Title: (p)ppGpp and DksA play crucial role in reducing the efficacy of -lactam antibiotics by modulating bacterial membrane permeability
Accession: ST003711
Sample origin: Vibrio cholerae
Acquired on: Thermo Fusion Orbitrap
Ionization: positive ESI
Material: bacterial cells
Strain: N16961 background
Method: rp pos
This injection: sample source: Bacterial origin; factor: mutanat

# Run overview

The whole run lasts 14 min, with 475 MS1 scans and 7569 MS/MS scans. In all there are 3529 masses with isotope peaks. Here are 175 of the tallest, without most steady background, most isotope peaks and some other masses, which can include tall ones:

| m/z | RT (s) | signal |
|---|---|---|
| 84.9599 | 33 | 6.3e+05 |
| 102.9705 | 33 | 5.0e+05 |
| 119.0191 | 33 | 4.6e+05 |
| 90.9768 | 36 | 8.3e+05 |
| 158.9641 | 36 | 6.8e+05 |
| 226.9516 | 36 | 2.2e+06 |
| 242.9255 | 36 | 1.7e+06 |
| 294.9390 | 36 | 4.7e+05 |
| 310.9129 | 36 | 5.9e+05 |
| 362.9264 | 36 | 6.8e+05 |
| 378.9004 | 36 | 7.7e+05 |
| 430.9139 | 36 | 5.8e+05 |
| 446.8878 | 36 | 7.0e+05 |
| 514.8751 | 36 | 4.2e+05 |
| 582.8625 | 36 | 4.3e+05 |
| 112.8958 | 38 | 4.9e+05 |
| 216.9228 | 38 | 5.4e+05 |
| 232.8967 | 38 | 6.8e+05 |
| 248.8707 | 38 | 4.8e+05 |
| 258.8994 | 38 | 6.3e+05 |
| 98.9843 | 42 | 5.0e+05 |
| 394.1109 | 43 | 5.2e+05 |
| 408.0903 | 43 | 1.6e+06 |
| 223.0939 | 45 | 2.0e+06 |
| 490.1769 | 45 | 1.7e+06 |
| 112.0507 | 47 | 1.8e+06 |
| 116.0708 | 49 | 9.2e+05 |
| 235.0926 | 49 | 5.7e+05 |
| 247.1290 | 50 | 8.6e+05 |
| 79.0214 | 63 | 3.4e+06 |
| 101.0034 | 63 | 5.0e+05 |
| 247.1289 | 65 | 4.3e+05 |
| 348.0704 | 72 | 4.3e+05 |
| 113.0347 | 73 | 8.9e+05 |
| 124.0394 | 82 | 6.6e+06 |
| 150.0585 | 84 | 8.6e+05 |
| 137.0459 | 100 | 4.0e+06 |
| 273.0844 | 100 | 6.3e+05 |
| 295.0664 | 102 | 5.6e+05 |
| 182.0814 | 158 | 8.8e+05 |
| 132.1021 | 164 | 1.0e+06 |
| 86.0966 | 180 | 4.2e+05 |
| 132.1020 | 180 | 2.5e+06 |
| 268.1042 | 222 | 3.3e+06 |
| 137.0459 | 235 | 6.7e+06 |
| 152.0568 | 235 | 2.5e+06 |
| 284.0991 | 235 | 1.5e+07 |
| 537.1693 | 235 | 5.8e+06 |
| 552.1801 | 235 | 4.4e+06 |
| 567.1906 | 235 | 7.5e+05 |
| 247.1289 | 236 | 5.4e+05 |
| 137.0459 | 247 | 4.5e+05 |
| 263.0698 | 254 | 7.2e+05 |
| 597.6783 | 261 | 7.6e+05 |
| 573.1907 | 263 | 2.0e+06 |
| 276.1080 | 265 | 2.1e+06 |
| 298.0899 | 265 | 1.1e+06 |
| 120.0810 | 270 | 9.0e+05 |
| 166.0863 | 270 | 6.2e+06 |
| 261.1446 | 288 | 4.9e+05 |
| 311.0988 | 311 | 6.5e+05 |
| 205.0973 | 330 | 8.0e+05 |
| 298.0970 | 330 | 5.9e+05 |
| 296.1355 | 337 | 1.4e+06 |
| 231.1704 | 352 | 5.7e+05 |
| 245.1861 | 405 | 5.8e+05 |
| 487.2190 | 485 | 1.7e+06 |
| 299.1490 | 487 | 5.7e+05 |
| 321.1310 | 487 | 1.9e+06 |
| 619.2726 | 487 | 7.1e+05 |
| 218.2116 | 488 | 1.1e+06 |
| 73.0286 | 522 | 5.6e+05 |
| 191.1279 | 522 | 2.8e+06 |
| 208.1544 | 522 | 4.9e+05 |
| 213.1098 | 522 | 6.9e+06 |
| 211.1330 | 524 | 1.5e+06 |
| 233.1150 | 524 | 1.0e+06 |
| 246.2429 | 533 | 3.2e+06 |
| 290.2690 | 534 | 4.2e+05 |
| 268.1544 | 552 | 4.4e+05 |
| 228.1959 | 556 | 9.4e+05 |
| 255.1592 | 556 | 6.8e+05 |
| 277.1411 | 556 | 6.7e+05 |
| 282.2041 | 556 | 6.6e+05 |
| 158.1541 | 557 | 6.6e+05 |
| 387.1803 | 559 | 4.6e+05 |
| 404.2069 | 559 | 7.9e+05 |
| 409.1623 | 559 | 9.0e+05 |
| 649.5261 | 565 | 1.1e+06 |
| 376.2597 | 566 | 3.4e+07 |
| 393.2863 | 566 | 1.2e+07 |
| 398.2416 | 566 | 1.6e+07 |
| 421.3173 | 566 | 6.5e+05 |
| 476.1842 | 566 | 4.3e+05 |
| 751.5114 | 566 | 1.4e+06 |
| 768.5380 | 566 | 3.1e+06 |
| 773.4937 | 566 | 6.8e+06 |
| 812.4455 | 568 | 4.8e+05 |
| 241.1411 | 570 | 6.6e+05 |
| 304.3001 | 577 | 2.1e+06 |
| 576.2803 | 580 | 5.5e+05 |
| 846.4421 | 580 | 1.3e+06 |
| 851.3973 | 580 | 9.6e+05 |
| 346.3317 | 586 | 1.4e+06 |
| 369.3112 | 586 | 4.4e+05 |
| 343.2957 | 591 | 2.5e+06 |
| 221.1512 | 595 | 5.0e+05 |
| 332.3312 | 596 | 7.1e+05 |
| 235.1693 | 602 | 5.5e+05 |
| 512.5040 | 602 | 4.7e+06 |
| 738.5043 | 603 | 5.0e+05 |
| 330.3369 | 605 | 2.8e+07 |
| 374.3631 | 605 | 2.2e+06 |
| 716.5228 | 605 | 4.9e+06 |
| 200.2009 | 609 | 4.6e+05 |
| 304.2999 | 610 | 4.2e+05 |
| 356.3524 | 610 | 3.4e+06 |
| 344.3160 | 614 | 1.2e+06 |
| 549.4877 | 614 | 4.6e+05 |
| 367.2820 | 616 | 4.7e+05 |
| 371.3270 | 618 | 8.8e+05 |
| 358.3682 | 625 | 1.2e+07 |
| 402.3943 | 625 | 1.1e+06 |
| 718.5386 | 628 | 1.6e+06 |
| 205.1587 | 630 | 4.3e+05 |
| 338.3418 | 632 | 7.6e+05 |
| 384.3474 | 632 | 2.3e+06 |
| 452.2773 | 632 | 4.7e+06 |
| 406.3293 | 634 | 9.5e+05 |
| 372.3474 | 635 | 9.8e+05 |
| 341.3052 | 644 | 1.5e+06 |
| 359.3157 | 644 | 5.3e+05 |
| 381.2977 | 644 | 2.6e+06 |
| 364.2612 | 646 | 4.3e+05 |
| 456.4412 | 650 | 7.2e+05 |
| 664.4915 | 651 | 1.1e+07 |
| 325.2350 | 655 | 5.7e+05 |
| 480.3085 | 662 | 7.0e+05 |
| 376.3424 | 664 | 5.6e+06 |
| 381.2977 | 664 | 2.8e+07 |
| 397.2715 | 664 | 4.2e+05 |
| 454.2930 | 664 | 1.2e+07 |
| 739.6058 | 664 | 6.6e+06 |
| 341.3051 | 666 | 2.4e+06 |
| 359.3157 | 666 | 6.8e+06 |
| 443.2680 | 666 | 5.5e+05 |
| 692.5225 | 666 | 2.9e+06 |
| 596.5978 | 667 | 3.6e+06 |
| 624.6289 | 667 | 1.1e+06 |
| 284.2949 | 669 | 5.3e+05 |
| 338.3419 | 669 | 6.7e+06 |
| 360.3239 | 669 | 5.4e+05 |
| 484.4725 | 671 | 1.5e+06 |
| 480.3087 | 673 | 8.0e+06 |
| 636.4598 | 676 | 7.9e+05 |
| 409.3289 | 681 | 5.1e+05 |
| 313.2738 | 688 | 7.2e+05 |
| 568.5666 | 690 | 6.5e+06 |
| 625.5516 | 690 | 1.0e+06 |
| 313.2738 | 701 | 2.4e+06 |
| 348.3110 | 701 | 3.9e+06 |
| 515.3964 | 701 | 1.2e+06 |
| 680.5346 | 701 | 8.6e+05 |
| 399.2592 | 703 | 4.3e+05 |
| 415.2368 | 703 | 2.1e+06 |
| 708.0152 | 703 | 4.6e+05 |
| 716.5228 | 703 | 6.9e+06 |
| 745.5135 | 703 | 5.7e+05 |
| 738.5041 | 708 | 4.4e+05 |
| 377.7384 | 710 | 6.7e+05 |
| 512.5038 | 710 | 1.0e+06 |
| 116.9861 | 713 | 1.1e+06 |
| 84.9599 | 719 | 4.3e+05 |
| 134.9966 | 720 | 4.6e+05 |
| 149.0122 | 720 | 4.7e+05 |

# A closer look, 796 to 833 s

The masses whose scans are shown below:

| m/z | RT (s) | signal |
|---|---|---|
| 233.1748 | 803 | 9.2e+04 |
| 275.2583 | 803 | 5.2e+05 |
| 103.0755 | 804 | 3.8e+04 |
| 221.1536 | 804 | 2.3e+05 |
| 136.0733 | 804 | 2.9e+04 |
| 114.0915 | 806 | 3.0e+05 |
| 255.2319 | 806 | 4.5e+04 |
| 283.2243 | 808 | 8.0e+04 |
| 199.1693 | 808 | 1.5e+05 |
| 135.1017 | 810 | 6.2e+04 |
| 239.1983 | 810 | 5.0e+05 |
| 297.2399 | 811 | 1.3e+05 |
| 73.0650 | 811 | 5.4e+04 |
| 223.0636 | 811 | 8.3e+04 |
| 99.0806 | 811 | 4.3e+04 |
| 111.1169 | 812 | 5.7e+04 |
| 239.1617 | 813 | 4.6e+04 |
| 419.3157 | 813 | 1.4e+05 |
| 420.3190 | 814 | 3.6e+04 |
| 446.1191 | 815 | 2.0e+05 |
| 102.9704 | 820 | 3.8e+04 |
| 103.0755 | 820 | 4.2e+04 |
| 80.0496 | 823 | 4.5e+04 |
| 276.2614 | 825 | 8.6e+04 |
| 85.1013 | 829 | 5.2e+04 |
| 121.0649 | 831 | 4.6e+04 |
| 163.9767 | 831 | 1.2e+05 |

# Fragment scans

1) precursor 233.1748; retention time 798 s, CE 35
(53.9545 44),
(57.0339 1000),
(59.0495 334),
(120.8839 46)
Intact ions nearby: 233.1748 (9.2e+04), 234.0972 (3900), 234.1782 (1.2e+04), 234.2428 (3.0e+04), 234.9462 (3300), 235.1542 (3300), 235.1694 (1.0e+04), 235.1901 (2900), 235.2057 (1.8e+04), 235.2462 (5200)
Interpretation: Ion formula C12H25O4+; adduct and structure open.
Annotated peaks:
- 59.0495 = C3H7O+ (loss of C9H18O3)
- 57.0339 = C3H5O+ (loss of C9H20O3)
Candidates, with the chance of each:
- 0.05 Tetrapropylene glycol, CC(O)COC(C)COC(C)COC(C)CO as [M+H-H2O]+
- 0.04 3-[3-(3-prop-2-enoxypropoxy)propoxy]propan-1-ol, C=CCOCCCOCCCOCCCO as [M+H]+
- 0.03 CC=COC(C)COCC(C)OCC(C)O as [M+H]+ (in silico)
- 0.88 none of these

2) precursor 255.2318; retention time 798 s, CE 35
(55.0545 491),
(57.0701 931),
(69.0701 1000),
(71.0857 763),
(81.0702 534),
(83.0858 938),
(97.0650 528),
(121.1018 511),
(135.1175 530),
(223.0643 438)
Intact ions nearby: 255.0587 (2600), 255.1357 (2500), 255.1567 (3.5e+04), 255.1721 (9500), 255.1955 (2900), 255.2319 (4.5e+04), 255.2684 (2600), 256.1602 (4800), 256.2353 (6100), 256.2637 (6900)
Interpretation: Ion formula C16H31O2+; adduct and structure open.
Annotated peaks:
- 135.1175 = C10H15+
- 121.1018 = C9H13+
- 97.0650 = C6H9O+ (loss of C10H22O)
- 83.0858 = C6H11+ (loss of C10H20O2)
- 81.0702 = C6H9+ (loss of C10H22O2)
- 71.0857 = C5H11+ (loss of C11H20O2)
- 69.0701 = C5H9+ (loss of C11H22O2)
- 57.0701 = C4H9+ (loss of C12H22O2)
- 55.0545 = C4H7+

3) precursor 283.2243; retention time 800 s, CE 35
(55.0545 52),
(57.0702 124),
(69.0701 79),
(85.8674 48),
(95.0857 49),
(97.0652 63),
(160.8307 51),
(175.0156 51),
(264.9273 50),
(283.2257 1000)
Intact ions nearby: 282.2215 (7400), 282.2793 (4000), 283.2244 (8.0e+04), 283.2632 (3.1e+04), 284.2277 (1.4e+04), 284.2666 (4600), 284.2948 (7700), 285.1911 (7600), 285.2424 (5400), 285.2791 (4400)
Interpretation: Ion C15H32NaO3+, likely [M+Na]+ of C15H32O3; structure open. Likely class: Organooxygen compounds. This ion alone may not settle the call.
Annotated peaks:
- 283.2257 = C15H32NaO3+ (precursor)
- 97.0652 = C6H9O+
- 95.0857 = C7H11+
- 69.0701 = C5H9+
- 57.0702 = C4H9+
- 55.0545 = C4H7+

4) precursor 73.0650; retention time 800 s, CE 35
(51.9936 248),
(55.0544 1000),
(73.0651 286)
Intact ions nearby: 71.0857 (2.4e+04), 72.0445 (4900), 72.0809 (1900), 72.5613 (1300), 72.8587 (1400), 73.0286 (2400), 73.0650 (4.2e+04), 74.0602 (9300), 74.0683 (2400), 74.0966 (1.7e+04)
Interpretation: Ion C4H9O+, likely [M+H]+ of C4H8O; structure open. Likely class: Organooxygen compounds. A better scan would help confirm this.
Annotated peaks:
- 73.0651 = C4H9O+ (precursor)
- 55.0544 = C4H7+ (loss of H2O)
Candidates for C4H8O [M+H]+, with the chance of each:
- 0.29 Butanone, CCC(C)=O
- 0.08 2-methylpropanal, CC(C)C=O
- 0.06 3-Buten-1-ol, C=CCCO
- 0.05 Cyclobutanol, OC1CCC1
- 0.52 none of these

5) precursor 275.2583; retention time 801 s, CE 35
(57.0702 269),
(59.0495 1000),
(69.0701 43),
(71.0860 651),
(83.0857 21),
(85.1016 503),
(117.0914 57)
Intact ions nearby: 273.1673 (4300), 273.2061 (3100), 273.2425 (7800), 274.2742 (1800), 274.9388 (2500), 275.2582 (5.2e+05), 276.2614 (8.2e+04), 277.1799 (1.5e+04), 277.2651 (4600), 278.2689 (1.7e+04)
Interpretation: Ion C16H35O3+, likely [M+H]+ of C16H34O3; structure open.
Annotated peaks:
- 117.0914 = C6H13O2+ (loss of C10H22O)
- 85.1016 = C6H13+ (loss of C10H22O3)
- 71.0860 = C5H11+
- 69.0701 = C5H9+
- 59.0495 = C3H7O+
- 57.0702 = C4H9+
Candidates for C16H34O3 [M+H]+, with the chance of each:
- 0.11 1-(1-decoxypropan-2-yloxy)propan-2-ol, CCCCCCCCCCOCC(C)OCC(C)O
- 0.08 CC(C)CCCC(C)CCOCC(C)OCC(C)O (in silico)
- 0.81 none of these

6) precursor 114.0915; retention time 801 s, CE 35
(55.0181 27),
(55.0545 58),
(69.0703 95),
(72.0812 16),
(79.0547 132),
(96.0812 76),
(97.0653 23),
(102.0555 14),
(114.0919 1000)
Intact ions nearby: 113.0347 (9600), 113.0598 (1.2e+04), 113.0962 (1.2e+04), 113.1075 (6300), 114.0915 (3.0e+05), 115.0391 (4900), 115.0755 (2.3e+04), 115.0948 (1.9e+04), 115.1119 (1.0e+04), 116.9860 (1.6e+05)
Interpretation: Ion formula C6H12NO+; adduct and structure open.
Annotated peaks:
- 114.0919 = C6H12NO+ (precursor)
- 97.0653 = C6H9O+ (loss of NH3)
- 96.0812 = C6H10N+ (loss of H2O)
- 79.0547 = C6H7+ (loss of H2O + NH3)
- 72.0812 = C4H10N+ (loss of C2H2O)
- 69.0703 = C5H9+ (loss of CH3NO)
- 55.0545 = C4H7+ (loss of C2H5NO)
- 55.0181 = C3H3O+ (loss of C3H9N)

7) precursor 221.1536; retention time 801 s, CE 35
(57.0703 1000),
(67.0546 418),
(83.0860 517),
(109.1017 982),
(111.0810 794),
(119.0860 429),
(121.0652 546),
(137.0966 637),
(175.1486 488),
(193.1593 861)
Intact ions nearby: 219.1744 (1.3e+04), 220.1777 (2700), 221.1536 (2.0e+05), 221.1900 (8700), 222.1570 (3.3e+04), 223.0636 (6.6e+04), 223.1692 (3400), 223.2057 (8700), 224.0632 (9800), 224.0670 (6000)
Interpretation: Ion formula C14H21O2+; adduct and structure open.
Annotated peaks:
- 193.1593 = C13H21O+ (loss of CO)
- 175.1486 = C13H19+ (loss of CH2O2)
- 137.0966 = C9H13O+ (loss of C5H8O)
- 121.0652 = C8H9O+ (loss of C6H12O)
- 119.0860 = C9H11+ (loss of C5H10O2)
- 111.0810 = C7H11O+ (loss of C7H10O)
- 109.1017 = C8H13+ (loss of C6H8O2)
- 83.0860 = C6H11+ (loss of C8H10O2)
- 67.0546 = C5H7+ (loss of C9H14O2)
- 57.0703 = C4H9+ (loss of C10H12O2)

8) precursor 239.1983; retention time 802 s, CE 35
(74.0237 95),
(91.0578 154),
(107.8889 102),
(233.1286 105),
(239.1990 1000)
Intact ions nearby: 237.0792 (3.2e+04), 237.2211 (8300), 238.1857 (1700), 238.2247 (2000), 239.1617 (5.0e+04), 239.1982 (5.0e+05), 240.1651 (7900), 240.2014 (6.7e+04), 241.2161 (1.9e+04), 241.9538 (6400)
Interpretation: Reads as siloxane background ion. A better scan would help confirm this.

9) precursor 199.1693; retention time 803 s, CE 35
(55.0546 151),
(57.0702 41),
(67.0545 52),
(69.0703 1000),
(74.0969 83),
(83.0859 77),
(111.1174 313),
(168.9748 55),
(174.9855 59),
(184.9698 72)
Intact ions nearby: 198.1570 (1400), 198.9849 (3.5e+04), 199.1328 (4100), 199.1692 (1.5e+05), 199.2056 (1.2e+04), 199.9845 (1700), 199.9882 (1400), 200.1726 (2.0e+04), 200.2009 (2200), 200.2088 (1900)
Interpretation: Ion C12H23O2+, likely [M+H]+ of C12H22O2; structure open.
Annotated peaks:
- 111.1174 = C8H15+ (loss of C4H8O2)
- 83.0859 = C6H11+ (loss of C6H12O2)
- 69.0703 = C5H9+ (loss of C7H14O2)
- 67.0545 = C5H7+ (loss of C7H16O2)
- 57.0702 = C4H9+ (loss of C8H14O2)
- 55.0546 = C4H7+ (loss of C8H16O2)

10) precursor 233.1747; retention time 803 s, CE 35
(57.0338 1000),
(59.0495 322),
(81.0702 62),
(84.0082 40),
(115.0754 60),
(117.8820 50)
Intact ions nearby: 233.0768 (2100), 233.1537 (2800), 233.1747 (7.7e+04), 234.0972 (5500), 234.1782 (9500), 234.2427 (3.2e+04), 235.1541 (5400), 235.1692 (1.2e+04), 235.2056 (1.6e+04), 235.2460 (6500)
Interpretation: Ion formula C12H25O4+; adduct and structure open.
Annotated peaks:
- 115.0754 = C6H11O2+ (loss of C6H14O2)
- 81.0702 = C6H9+
- 59.0495 = C3H7O+ (loss of C9H18O3)
- 57.0338 = C3H5O+ (loss of C9H20O3)
Candidates, with the chance of each:
- 0.05 C=CCOCC(C)OCC(C)OCC(C)O as [M+H]+
- 0.05 Tetrapropylene glycol, CC(O)COC(C)COC(C)COC(C)CO as [M+H-H2O]+
- 0.90 none of these

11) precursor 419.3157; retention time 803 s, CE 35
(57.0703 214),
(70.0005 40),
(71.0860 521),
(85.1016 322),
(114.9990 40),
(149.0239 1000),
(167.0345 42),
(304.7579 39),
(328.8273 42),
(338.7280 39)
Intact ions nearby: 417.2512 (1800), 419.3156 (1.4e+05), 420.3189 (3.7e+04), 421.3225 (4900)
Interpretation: Ion C26H43O4+; neutral C26H42O4, RDBE 6; structure open.
Annotated peaks:
- 167.0345 = C8H7O4+
- 149.0239 = C8H5O3+
- 85.1016 = C6H13+
- 71.0860 = C5H11+
- 57.0703 = C4H9+

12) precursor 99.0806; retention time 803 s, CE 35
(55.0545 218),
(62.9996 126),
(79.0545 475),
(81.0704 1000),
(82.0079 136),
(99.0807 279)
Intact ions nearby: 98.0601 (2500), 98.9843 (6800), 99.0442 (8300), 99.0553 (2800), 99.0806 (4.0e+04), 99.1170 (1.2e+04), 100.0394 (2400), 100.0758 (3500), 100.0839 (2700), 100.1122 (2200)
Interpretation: Ion C6H11O+, likely [M+H]+ of C6H10O; structure open.
Annotated peaks:
- 99.0807 = C6H11O+ (precursor)
- 81.0704 = C6H9+ (loss of H2O)
- 55.0545 = C4H7+ (loss of C2H4O)
Candidates for C6H10O [M+H]+, with the chance of each:
- 0.12 Cyclohexanone, O=C1CCCCC1
- 0.08 3-methylcyclopentanone, CC1CCC(=O)C1
- 0.07 4-hexen-3-one, CC=CC(=O)CC
- 0.73 none of these

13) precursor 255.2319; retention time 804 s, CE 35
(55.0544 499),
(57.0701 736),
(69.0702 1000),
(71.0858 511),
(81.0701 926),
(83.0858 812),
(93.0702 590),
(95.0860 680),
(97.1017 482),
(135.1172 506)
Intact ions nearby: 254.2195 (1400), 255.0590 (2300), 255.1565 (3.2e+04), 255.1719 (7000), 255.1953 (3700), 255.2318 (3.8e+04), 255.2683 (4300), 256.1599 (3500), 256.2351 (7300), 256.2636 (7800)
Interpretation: Ion formula C16H31O2+; adduct and structure open.
Annotated peaks:
- 135.1172 = C10H15+
- 97.1017 = C7H13+ (loss of C9H18O2)
- 95.0860 = C7H11+ (loss of C9H20O2)
- 93.0702 = C7H9+
- 83.0858 = C6H11+ (loss of C10H20O2)
- 81.0701 = C6H9+ (loss of C10H22O2)
- 71.0858 = C5H11+ (loss of C11H20O2)
- 69.0702 = C5H9+ (loss of C11H22O2)
- 57.0701 = C4H9+ (loss of C12H22O2)
- 55.0544 = C4H7+

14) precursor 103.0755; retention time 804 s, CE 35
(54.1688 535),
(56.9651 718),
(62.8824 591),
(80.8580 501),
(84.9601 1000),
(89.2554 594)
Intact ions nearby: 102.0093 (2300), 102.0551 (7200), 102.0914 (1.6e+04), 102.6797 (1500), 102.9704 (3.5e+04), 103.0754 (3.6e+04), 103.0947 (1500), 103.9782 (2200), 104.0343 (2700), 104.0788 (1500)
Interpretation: Tentative composition C5H11O2+. A better scan would help confirm this. Some main peaks are unassigned, so the spectrum may be mixed. The spectrum may be mixed.

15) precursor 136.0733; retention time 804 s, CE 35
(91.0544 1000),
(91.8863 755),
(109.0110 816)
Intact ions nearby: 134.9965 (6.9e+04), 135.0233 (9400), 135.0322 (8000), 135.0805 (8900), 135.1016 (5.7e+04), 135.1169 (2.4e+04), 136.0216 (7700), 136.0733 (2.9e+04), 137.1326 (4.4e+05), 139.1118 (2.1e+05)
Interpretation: Ion formula C6H11NNaO+; adduct and structure open. This ion alone may not settle the call.

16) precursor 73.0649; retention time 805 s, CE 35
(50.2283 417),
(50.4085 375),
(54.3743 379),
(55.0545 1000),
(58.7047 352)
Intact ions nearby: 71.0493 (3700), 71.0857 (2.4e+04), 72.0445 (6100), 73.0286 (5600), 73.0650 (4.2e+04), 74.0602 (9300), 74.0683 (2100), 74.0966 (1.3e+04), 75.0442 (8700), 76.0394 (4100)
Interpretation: Ion formula C4H9O+; adduct and structure open. A better scan would help confirm this. Some main peaks are unassigned, so the spectrum may be mixed.

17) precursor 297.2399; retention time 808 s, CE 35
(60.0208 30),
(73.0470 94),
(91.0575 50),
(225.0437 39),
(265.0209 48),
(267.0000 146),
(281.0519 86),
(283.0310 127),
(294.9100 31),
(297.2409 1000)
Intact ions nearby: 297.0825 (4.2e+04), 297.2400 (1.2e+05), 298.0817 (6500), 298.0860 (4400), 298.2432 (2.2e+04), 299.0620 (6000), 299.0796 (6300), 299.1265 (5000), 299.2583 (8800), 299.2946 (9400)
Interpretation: Ion formula C16H34NaO3+; adduct and structure open. This ion alone may not settle the call.

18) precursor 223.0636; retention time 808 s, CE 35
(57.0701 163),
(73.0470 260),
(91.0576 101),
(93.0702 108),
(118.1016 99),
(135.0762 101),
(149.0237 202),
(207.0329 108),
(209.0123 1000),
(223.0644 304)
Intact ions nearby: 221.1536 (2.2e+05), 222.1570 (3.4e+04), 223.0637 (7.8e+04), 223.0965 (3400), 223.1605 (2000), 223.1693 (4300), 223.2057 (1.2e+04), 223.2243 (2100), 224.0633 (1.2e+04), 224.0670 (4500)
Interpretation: Reads as metal adduct ion.

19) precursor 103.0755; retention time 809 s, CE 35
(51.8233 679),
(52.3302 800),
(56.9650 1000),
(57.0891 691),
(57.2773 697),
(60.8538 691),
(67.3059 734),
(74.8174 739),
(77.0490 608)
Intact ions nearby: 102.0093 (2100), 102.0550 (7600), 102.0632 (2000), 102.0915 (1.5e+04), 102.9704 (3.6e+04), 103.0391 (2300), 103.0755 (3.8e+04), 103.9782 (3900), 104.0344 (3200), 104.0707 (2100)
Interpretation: Ion C5H11O2+, likely [M+H]+ of C5H10O2; structure open. Some main peaks are unassigned, so the spectrum may be mixed. The spectrum may be mixed.

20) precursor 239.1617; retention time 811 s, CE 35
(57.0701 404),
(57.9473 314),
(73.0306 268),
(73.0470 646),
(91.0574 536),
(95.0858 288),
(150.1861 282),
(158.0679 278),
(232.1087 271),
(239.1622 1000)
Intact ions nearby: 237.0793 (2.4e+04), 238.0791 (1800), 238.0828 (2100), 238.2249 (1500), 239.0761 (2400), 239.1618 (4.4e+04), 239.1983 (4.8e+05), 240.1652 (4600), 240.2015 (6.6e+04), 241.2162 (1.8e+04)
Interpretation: Reads as siloxane background ion. A better scan would help confirm this. The spectrum may be mixed.

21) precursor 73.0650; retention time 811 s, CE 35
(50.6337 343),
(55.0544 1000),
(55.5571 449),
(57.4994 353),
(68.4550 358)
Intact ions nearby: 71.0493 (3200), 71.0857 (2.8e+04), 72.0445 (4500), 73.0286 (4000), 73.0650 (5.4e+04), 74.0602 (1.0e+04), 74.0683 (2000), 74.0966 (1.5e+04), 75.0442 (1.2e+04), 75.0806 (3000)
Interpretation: Ion formula C4H9O+; adduct and structure open. A better scan would help confirm this. Some main peaks are unassigned, so the spectrum may be mixed.

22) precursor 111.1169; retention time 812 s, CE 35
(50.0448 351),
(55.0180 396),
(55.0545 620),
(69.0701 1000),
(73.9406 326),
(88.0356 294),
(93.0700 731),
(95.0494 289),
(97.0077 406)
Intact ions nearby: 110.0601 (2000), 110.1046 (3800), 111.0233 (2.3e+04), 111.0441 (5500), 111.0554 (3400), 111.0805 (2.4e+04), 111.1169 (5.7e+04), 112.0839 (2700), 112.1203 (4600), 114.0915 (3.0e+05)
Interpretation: Ion formula C8H15+; adduct and structure open. A better scan would help confirm this. The spectrum may be mixed.

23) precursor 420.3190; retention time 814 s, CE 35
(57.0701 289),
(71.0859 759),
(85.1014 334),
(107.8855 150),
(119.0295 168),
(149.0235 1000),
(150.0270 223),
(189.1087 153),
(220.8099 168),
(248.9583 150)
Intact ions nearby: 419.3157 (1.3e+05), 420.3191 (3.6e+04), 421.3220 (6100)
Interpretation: [M+H]+ of C26H42O4; a weak lead is Diisononyl phthalate, CC(C)CCCCCCOC(=O)c1ccccc1C(=O)OCCCCCCC(C)C or something close to it. Likely class: Benzene and substituted derivatives. The selected precursor is its M+1 isotope peak.

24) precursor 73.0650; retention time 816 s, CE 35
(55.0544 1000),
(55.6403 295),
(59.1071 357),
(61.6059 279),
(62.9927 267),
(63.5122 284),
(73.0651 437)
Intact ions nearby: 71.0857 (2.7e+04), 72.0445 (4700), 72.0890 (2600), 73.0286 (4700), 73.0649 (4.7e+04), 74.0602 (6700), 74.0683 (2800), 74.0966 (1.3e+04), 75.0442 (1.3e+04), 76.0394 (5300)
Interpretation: Ion formula C4H9O+; adduct and structure open. A better scan would help confirm this. Some main peaks are unassigned, so the spectrum may be mixed.

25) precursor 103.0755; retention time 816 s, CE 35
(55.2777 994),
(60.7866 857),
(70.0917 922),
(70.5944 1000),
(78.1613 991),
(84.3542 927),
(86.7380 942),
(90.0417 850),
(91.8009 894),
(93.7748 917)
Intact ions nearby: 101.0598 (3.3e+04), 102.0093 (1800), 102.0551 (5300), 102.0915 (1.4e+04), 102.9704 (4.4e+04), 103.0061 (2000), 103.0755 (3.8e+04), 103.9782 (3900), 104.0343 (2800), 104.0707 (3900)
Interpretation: Tentative composition C5H11O2+. A better scan would help confirm this. Some main peaks are unassigned, so the spectrum may be mixed. The spectrum may be mixed.

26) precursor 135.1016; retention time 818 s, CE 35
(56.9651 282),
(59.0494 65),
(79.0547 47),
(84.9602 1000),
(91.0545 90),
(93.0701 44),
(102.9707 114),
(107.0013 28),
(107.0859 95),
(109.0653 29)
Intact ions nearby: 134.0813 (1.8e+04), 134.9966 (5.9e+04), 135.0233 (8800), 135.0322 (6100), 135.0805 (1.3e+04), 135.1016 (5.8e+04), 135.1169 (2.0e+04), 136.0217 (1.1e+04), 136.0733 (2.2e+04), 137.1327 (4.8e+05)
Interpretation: Tentative composition C6H15O3+. Some main peaks are unassigned, so the spectrum may be mixed. The spectrum may be mixed.

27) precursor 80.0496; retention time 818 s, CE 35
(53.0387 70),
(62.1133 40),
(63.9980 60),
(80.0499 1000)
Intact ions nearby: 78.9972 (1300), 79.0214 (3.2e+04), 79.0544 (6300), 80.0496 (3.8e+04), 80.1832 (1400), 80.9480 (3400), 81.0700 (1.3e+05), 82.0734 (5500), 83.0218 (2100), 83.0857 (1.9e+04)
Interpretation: Tentative composition C5H6N+.

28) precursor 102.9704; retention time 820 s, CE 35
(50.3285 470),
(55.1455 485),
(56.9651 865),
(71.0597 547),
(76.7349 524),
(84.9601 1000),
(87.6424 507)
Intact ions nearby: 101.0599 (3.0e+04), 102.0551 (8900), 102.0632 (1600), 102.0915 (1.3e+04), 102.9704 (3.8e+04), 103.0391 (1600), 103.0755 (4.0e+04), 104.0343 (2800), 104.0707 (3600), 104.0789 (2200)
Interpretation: Reads as inorganic or metal-containing ion. The spectrum may be mixed.

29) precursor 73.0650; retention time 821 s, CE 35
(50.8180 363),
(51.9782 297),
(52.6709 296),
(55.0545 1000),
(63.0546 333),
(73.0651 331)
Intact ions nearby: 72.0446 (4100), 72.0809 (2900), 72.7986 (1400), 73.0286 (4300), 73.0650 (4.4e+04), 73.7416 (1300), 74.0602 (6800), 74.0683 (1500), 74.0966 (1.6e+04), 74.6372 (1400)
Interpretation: Ion formula C4H9O+; adduct and structure open.

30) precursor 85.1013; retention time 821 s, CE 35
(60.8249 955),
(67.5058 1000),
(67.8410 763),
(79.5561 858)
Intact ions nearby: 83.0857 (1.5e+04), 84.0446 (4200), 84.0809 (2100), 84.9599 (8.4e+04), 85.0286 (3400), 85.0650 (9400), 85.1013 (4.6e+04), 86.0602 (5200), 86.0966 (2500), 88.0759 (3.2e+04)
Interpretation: Ion formula C6H13+; adduct and structure open. A better scan would help confirm this. Some main peaks are unassigned, so the spectrum may be mixed. The spectrum may be mixed.

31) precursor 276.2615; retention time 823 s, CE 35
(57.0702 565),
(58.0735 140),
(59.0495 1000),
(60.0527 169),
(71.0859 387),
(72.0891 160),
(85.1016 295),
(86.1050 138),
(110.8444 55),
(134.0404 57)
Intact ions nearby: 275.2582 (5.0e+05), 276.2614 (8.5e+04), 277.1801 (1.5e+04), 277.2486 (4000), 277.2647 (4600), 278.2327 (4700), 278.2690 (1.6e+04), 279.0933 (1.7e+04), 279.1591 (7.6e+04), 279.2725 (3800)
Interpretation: Ion C16H35O3+, likely [M+H]+ of C16H34O3; structure open. The selected precursor is its M+1 isotope peak.

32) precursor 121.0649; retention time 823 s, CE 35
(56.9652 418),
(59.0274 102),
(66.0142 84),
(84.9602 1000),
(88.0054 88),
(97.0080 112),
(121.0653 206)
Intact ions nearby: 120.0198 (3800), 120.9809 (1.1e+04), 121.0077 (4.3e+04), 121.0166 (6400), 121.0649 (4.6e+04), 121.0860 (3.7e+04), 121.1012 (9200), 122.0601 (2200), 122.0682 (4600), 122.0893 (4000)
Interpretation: Tentative composition C8H9O+. Possibly formed in the source. Some main peaks are unassigned, so the spectrum may be mixed. The spectrum may be mixed.

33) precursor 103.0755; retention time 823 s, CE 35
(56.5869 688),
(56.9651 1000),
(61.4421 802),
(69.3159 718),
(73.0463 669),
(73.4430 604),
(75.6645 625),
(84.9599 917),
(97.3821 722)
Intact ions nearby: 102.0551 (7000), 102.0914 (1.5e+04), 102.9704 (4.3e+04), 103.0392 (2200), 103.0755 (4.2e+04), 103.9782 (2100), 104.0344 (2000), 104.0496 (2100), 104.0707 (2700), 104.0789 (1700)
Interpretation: Tentative composition C5H11O2+. A better scan would help confirm this. Some main peaks are unassigned, so the spectrum may be mixed. The spectrum may be mixed.

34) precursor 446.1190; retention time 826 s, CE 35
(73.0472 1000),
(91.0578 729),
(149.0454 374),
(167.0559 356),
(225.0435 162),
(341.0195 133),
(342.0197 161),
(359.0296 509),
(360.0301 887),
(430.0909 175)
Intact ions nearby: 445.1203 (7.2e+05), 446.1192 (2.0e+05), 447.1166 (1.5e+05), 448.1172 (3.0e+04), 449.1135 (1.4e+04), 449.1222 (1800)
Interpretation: Reads as siloxane background ion.

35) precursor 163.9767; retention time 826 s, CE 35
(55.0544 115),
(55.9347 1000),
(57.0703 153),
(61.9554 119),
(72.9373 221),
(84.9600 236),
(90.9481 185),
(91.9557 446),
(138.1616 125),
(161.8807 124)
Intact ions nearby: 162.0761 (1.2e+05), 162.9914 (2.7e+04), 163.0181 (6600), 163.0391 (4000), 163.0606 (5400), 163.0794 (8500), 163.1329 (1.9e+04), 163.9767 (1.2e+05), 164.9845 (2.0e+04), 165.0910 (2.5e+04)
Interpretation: Reads as inorganic or metal-containing ion.

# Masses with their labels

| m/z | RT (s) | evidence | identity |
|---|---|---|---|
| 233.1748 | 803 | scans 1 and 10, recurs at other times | C12H25O4+ (perhaps background, or a peak's tail) |
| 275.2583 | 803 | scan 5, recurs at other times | probably C16H34O3 [M+H]+ (perhaps background, or a peak's tail) |
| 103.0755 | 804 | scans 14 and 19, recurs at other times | probably C5H10O2 [M+H]+ (the spectrum may be mixed) (perhaps background, or a peak's tail) |
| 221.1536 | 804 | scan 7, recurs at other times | C14H21O2+ (perhaps background, or a peak's tail) |
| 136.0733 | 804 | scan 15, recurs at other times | probably C6H11NNaO+ (perhaps background, or a peak's tail) |
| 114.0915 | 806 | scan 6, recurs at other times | C6H12NO+ (perhaps background, or a peak's tail) |
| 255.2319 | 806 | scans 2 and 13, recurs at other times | C16H31O2+ (perhaps background, or a peak's tail) |
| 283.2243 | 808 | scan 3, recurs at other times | probably C15H32O3 [M+Na]+ (perhaps background, or a peak's tail) |
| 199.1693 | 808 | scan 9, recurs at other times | probably C12H22O2 [M+H]+ (perhaps background, or a peak's tail) |
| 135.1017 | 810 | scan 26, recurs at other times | tentatively C6H15O3+ (the spectrum may be mixed) (perhaps background, or a peak's tail) |
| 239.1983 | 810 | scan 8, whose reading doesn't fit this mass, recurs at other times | unassigned (perhaps background, or a peak's tail) |
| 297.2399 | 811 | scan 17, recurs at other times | probably C16H34NaO3+ (perhaps background, or a peak's tail) |
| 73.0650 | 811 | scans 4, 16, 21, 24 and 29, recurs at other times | probably C4H8O [M+H]+ (perhaps background, or a peak's tail) |
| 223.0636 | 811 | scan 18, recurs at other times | probably a metal adduct ion (perhaps background, or a peak's tail) |
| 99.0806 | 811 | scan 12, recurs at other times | probably C6H10O [M+H]+ (perhaps background, or a peak's tail) |
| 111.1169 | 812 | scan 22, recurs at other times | probably C8H15+ (the spectrum may be mixed) (perhaps background, or a peak's tail) |
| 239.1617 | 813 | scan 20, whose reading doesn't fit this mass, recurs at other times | unassigned (perhaps background, or a peak's tail) |
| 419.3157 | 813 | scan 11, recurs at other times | C26H43O4+ (perhaps background, or a peak's tail) |
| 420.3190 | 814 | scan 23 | perhaps an isotope peak of C26H43O4+ |
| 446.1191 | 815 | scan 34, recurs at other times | probably a siloxane background ion (perhaps background, or a peak's tail) |
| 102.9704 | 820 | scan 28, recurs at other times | probably an inorganic or metal-containing ion (perhaps background, or a peak's tail) |
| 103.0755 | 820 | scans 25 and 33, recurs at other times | tentatively C5H11O2+ (the spectrum may be mixed) (perhaps background, or a peak's tail) |
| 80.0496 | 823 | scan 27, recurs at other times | tentatively C5H6N+ (perhaps background, or a peak's tail) |
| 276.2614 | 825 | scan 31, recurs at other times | perhaps an isotope peak of C16H35O3+ (perhaps background, or a peak's tail) |
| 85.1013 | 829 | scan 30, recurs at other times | probably C6H13+ (the spectrum may be mixed) (perhaps background, or a peak's tail) |
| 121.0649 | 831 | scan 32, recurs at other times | tentatively C8H9O+ (the spectrum may be mixed) (perhaps background, or a peak's tail) |
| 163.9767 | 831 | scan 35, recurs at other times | probably an inorganic or metal-containing ion (perhaps background, or a peak's tail) |